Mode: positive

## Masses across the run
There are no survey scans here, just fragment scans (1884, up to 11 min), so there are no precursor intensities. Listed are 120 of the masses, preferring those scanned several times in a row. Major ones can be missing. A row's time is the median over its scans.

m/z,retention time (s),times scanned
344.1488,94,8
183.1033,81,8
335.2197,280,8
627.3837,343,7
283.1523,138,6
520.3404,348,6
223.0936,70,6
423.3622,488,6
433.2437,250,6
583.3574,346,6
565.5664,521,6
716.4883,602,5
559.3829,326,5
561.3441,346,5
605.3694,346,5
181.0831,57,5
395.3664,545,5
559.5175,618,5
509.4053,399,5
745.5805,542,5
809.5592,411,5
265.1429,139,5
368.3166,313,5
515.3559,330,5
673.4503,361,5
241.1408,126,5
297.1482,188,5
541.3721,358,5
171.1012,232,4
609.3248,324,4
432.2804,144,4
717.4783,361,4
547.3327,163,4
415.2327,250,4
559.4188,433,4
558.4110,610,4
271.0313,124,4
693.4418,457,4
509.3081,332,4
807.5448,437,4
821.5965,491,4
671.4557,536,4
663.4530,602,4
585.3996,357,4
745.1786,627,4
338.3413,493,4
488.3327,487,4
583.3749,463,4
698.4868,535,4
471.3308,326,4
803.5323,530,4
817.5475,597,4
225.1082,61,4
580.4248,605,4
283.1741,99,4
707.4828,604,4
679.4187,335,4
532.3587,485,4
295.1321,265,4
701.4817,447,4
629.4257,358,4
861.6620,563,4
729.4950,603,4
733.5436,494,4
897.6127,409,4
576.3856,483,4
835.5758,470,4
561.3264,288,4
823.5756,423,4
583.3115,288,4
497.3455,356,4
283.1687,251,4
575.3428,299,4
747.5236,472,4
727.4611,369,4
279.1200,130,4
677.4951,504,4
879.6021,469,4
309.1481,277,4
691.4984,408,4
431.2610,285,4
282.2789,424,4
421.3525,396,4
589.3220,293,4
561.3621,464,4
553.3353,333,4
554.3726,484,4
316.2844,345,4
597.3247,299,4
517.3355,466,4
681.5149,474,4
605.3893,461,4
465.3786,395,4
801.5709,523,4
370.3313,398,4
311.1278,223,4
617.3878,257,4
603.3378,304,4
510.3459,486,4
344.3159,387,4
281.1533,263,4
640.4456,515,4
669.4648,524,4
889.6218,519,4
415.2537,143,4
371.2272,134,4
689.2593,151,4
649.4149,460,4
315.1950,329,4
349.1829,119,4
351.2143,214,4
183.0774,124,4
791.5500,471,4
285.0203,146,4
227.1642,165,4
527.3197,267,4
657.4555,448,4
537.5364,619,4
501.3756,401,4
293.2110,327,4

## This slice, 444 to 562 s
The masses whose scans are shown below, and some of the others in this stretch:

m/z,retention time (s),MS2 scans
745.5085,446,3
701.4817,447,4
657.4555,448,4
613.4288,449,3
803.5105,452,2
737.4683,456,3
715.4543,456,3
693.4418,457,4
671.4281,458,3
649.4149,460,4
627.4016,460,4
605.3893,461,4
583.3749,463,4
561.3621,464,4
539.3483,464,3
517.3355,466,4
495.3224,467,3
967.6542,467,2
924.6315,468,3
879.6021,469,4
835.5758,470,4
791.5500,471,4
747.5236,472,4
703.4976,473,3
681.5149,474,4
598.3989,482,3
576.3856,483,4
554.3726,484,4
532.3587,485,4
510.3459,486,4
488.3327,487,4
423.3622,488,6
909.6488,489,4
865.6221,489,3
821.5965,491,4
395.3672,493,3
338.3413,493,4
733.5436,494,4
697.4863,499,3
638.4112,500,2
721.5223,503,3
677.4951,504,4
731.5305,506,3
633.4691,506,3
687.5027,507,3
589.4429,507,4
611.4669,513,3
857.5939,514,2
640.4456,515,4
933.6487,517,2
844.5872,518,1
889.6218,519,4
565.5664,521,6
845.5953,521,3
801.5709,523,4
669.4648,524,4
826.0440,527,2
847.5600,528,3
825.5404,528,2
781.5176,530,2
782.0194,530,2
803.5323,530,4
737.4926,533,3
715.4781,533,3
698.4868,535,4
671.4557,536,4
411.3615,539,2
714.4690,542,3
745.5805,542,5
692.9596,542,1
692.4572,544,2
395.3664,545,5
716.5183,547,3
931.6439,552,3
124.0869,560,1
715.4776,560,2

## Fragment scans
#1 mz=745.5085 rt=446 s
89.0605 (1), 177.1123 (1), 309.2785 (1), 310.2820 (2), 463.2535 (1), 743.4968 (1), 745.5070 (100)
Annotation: Ion formula probably C38H74NaO12+. Confidence 0.63.
Ranked candidates for C38H74O12 [M+Na]+: CCCCCCCCC=CCCCCCCCC(=O)OCCOCCOCCOCCOCCOCCOCCOCCOCCOCCO (in silico) 0.22 | other 0.78
Peak assignments: 89.0605 = C4H9O2+ | 177.1123 = C8H17O4+ | 309.2785 = C20H37O2+ | 463.2535 = C22H39O10+ | 745.5070 = precursor

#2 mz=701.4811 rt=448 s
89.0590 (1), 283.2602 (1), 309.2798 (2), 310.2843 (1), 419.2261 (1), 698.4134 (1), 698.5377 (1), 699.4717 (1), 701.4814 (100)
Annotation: Ion formula probably C36H70NaO11+. This scan alone may not settle the call.

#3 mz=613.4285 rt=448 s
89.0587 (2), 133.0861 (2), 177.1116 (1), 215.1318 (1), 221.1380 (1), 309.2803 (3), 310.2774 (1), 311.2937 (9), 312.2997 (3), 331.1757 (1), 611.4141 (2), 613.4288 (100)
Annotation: Ion C32H62NaO9+, likely [M+Na]+ of C32H62O9; structure open. Confidence 0.84.
Ranked candidates for C32H62O9 [M+Na]+: CCCCCCCCC=CCCCCCCCC(=O)OCCOCCOCCOCCOCCOCCOCCO (in silico) 0.15 | CCCCCCCCC=CCCCCCCCCOCCOCC(OCCO)C1OCC(OCCO)C1OCCO 0.12 | other 0.73
Peak assignments: 311.2937 = C20H39O2+ | 331.1757 = C16H27O7+ | 613.4288 = precursor

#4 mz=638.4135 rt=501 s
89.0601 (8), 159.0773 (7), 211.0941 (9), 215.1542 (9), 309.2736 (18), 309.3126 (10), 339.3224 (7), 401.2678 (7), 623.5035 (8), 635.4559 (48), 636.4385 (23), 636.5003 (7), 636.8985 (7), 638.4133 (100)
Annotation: Small ions: 89.0601 C4H9O2+.

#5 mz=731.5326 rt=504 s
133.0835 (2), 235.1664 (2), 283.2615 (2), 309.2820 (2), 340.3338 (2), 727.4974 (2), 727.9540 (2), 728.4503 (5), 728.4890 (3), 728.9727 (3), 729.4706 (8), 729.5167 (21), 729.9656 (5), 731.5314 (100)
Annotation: Unassigned.

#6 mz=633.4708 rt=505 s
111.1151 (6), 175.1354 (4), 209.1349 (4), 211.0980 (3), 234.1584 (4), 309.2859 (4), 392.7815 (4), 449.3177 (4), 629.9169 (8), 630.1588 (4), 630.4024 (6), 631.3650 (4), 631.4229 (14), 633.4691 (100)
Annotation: Ion formula probably C38H65O7+. This scan alone may not settle the call.

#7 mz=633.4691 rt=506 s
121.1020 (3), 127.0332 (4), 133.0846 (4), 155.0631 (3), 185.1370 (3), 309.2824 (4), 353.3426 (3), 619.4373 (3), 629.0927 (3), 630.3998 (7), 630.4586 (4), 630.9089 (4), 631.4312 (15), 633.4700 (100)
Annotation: Ion formula probably C38H65O7+. This scan alone may not settle the call.

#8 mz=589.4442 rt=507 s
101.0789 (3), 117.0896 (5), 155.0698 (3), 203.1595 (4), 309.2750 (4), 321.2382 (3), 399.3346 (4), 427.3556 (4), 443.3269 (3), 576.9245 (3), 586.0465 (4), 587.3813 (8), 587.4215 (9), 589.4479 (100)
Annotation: Small ions: 155.0698 C8H11O3+.

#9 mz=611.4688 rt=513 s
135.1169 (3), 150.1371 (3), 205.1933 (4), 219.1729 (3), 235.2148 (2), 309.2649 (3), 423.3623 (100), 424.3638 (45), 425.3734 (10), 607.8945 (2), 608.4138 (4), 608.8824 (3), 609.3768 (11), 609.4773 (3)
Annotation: Ion C39H63O5+, likely [M+H]+ of C39H62O5; structure open. This scan alone may not settle the call. Confidence 0.80.
Peak assignments: 423.3623 = C30H47O+

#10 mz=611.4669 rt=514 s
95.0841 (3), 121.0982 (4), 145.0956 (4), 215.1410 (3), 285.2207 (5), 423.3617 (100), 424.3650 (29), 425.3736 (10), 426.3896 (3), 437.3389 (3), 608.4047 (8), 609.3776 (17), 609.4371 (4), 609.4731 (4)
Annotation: Ion formula probably C39H63O5+. Confidence 0.82.
Ranked candidates for C39H62O5 [M+H]+: C=CC1C2CCC(O2)C1C(O)OC1CCC2(C)C(CCC3(C)C2CC=C2C4CC(C)(C(O)OC)CCC4(C)CCC23C)C1C 0.09 | COC(C)(C)CCCC(C)(O)C1CCC2(C)C1C(OC(=O)c1ccccc1C)CC1C3(C)CCC(O)C(C)(C)C3CCC12C 0.04 | other 0.87
Peak assignments: 285.2207 = C20H29O+ | 423.3617 = C30H47O+

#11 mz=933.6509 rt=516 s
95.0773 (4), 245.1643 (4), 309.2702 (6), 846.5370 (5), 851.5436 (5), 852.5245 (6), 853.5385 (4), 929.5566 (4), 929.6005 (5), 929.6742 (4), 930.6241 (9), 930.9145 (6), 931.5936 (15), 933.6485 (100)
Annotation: Ion formula probably C48H94NaO15+. Another ion of the same compound would help confirm this.

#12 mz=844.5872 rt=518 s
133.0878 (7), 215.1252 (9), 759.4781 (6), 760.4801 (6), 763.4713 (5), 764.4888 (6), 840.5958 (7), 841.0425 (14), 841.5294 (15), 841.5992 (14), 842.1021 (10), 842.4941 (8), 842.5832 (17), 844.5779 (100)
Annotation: Ion formula probably C47H84NNaO8P+. Another ion of the same compound would help confirm this.

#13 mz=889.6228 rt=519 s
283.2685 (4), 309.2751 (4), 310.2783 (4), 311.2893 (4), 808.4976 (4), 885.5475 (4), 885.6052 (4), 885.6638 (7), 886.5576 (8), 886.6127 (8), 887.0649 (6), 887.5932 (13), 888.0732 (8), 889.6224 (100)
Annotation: Ion formula probably C46H90NaO14+. This scan alone may not settle the call.

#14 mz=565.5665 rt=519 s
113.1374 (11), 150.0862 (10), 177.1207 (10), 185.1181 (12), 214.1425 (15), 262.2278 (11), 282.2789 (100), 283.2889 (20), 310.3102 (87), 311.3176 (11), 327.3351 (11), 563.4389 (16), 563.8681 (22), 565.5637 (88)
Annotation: Ion formula probably C36H73N2O2+. Confidence 0.82.
Ranked candidates for C36H72N2O2 [M+H]+: N-[2-(hexadecanoylamino)ethyl]octadecanamide, CCCCCCCCCCCCCCCCCC(=O)NCCNC(=O)CCCCCCCCCCCCCCC 0.20 | N-[4-(hexadecanoylamino)butyl]hexadecanamide, CCCCCCCCCCCCCCCC(=O)NCCCCNC(=O)CCCCCCCCCCCCCCC 0.10 | other 0.70
Peak assignments: 262.2278 = C18H30O+• | 282.2789 = C18H36NO+ | 310.3102 = C20H40NO+ | 327.3351 = C20H43N2O+ | 565.5637 = precursor

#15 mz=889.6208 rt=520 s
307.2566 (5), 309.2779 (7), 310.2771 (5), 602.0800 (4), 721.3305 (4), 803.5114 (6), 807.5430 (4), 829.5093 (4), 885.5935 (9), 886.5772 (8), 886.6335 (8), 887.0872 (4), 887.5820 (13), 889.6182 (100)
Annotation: Ion formula probably C46H90NaO14+. This scan alone may not settle the call.

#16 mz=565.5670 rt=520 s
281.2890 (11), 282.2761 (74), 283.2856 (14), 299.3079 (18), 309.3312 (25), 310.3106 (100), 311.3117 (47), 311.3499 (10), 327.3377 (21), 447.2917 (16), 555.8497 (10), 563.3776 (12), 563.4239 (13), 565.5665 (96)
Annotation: The ion is C36H73N2O2+. This scan alone may not settle the call.

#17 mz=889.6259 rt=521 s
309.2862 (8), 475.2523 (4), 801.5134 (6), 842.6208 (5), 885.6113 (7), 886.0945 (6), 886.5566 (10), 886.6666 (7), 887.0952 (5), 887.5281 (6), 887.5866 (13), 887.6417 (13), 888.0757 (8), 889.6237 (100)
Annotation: Ion formula probably C46H90NaO14+. This scan alone may not settle the call.

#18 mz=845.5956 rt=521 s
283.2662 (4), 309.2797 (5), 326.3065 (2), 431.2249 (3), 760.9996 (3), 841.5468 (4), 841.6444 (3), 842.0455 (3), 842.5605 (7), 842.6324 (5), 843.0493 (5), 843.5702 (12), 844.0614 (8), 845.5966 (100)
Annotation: Ion formula probably C44H86NaO13+. This scan alone may not settle the call.

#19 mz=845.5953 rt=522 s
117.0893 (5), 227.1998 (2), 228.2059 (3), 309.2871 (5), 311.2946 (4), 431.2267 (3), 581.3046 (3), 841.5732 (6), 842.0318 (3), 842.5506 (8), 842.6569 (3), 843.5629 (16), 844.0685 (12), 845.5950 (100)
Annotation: Ion formula probably C44H86NaO13+. This scan alone may not settle the call.

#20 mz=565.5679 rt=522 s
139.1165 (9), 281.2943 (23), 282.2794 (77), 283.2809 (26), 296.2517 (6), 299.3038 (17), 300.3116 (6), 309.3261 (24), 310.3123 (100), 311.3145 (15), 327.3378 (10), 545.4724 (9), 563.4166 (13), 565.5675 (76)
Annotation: Ion formula probably C36H73N2O2+.

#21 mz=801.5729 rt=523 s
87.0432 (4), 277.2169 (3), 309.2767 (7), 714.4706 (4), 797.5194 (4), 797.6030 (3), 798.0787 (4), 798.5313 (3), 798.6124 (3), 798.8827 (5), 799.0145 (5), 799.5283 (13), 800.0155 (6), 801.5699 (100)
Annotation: Ion formula probably C42H82NaO12+. This scan alone may not settle the call.

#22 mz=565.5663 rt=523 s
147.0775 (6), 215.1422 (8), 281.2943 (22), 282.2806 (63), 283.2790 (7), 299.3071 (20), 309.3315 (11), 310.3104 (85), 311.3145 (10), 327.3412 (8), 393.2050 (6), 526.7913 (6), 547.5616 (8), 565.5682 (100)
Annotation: The ion is C36H73N2O2+. This scan alone may not settle the call.

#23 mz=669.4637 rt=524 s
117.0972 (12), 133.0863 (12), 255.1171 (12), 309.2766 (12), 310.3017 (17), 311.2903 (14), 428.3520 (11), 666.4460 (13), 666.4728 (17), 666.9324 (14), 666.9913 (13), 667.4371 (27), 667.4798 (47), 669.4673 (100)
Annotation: Small ions: 133.0863 C6H13O3+.

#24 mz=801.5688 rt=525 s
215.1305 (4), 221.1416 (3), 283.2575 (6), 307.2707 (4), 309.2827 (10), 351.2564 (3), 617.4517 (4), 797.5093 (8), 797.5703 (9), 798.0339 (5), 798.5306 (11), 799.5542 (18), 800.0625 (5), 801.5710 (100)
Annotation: Ion formula probably C42H82NaO12+. This scan alone may not settle the call.

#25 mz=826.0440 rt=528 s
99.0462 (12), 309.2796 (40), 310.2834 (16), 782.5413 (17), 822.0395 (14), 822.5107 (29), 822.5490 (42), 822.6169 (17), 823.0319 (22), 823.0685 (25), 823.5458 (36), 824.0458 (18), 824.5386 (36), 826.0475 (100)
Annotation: No annotation.

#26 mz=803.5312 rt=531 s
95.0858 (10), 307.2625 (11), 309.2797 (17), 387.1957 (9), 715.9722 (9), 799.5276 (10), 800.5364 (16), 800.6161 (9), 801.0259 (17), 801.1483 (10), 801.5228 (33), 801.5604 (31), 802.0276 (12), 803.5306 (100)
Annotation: Small ions: 95.0858 C7H11+.

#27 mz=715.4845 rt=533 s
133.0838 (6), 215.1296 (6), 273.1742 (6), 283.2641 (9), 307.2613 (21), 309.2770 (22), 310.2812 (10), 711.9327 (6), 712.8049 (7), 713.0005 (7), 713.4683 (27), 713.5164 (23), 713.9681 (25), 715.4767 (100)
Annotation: Not annotated.

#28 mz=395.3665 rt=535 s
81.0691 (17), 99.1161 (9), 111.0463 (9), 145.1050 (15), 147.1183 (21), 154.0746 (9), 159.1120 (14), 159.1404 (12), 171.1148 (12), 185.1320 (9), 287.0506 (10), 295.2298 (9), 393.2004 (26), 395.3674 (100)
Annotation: Small ions: 99.1161 C7H15+, 81.0691 C6H9+.

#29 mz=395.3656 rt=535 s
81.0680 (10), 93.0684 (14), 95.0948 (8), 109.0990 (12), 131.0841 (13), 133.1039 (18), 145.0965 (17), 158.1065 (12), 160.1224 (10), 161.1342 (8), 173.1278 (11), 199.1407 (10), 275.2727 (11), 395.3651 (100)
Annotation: Ion formula probably C29H47+. This scan alone may not settle the call.

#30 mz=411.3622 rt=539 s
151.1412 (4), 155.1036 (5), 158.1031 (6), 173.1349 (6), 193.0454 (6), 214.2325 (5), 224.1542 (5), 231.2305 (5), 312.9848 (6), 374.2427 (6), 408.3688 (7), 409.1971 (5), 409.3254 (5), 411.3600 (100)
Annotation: Ion formula probably C29H47O+. This scan alone may not settle the call.

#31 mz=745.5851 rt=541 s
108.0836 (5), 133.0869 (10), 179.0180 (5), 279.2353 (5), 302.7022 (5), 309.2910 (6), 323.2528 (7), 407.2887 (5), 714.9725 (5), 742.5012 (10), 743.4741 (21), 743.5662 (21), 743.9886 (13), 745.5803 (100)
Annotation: Ion formula probably C41H82N2O7P+.

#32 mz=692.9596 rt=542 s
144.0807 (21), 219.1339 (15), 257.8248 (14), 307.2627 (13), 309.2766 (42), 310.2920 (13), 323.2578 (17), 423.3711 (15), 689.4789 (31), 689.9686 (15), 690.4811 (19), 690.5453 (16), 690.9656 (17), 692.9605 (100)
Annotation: Small ions: 144.0807 C10H10N+.

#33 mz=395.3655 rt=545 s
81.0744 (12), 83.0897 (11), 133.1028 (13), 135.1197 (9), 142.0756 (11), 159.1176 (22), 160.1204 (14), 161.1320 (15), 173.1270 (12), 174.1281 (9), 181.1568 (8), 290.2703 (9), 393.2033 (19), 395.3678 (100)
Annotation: The ion is C29H47+. This scan alone may not settle the call.

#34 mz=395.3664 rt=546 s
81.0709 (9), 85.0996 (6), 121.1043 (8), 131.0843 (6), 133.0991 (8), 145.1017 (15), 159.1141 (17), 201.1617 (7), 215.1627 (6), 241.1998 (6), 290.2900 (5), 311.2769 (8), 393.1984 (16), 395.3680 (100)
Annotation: The ion is C29H47+. This scan alone may not settle the call.

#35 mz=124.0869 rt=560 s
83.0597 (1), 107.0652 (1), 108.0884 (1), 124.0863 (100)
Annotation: Ion formula probably C6H10N3+.

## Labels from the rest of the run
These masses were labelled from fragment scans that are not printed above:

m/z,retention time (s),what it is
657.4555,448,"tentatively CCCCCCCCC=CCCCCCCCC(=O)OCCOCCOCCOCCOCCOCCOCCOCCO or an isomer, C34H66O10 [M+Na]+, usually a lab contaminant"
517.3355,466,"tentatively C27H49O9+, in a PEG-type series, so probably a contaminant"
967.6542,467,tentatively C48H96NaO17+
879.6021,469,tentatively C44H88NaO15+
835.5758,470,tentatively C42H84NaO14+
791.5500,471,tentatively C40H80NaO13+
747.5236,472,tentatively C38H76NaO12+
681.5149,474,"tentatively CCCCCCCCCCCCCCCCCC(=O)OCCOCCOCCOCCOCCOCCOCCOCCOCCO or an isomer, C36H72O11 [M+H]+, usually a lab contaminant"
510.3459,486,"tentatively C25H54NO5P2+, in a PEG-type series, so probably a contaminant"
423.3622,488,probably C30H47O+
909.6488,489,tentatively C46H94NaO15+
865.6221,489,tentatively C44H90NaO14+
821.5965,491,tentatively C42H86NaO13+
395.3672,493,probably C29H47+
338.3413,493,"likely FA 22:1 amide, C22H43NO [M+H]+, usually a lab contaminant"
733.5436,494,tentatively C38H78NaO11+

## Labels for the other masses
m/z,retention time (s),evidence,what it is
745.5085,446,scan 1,tentatively C38H74NaO12+
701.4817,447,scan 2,tentatively C36H70NaO11+
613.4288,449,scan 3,probably C32H62O9 [M+Na]+
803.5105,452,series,"probably a PEG-type polymer or detergent, in a series 44.026 Da apart in neutral mass"
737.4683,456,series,"probably a PEG-type polymer or detergent, in a series 44.026 Da apart in neutral mass"
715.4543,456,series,"probably a PEG-type polymer or detergent, in a series 44.026 Da apart in neutral mass"
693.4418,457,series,"probably a PEG-type polymer or detergent, in a series 44.026 Da apart in neutral mass"
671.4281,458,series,"probably a PEG-type polymer or detergent, in a series 44.026 Da apart in neutral mass"
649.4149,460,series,"probably a PEG-type polymer or detergent, in a series 44.026 Da apart in neutral mass"
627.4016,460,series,"probably a PEG-type polymer or detergent, in a series 44.026 Da apart in neutral mass"
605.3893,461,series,"probably a PEG-type polymer or detergent, in a series 44.026 Da apart in neutral mass"
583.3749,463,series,"probably a PEG-type polymer or detergent, in a series 44.026 Da apart in neutral mass"
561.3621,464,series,"probably a PEG-type polymer or detergent, in a series 44.026 Da apart in neutral mass"
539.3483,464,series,"probably a PEG-type polymer or detergent, in a series 44.026 Da apart in neutral mass"
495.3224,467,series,"probably a PEG-type polymer or detergent, in a series 44.026 Da apart in neutral mass"
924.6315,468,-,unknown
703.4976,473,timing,"probably [M+Na]+ of the molecule that gives 681.5149 (C36H72O11), usually a lab contaminant"
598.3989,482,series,"probably a PEG-type polymer or detergent, in a series 44.026 Da apart in neutral mass"
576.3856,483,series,"probably a PEG-type polymer or detergent, in a series 44.026 Da apart in neutral mass"
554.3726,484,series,"probably a PEG-type polymer or detergent, in a series 44.026 Da apart in neutral mass"
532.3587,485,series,"probably a PEG-type polymer or detergent, in a series 44.026 Da apart in neutral mass"
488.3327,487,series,"probably a PEG-type polymer or detergent, in a series 44.026 Da apart in neutral mass"
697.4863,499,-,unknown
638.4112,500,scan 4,unknown
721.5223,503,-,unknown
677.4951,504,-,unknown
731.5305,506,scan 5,unknown
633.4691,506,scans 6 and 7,tentatively C38H65O7+
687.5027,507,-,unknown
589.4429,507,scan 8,unknown
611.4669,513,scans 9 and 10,probably C39H62O5 [M+H]+
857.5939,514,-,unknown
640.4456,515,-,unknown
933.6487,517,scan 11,tentatively C48H94NaO15+
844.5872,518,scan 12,tentatively C47H84NNaO8P+
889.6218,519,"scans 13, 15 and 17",tentatively C46H90NaO14+
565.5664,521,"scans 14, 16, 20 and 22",tentatively C36H73N2O2+
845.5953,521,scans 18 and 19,tentatively C44H86NaO13+
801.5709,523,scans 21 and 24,tentatively C42H82NaO12+
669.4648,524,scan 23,unknown
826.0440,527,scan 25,unknown
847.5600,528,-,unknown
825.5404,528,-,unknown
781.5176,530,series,"probably a PEG-type polymer or detergent, in a series 44.026 Da apart in neutral mass"
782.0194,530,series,"probably a PEG-type polymer or detergent, in a series 44.026 Da apart in neutral mass"
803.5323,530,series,"probably a PEG-type polymer or detergent, in a series 44.026 Da apart in neutral mass"
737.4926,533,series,"probably a PEG-type polymer or detergent, in a series 44.026 Da apart in neutral mass"
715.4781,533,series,"probably a PEG-type polymer or detergent, in a series 44.026 Da apart in neutral mass"
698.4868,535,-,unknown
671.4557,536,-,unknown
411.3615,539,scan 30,tentatively C29H47O+
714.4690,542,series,"probably a PEG-type polymer or detergent, in a series 44.026 Da apart in neutral mass"
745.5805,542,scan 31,tentatively C41H82N2O7P+
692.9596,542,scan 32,unknown
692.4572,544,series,"probably a PEG-type polymer or detergent, in a series 44.026 Da apart in neutral mass"
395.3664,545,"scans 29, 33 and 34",tentatively C29H47+
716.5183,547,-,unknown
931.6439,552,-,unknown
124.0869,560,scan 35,tentatively C6H10N3+
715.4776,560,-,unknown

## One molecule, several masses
- At 474 s, 2 masses probably come from one molecule, tentatively CCCCCCCCCCCCCCCCCC(=O)OCCOCCOCCOCCOCCOCCOCCOCCOCCO or an isomer (C36H72O11), usually a lab contaminant: 681.5149 [M+H]+ and 703.4976 [M+Na]+.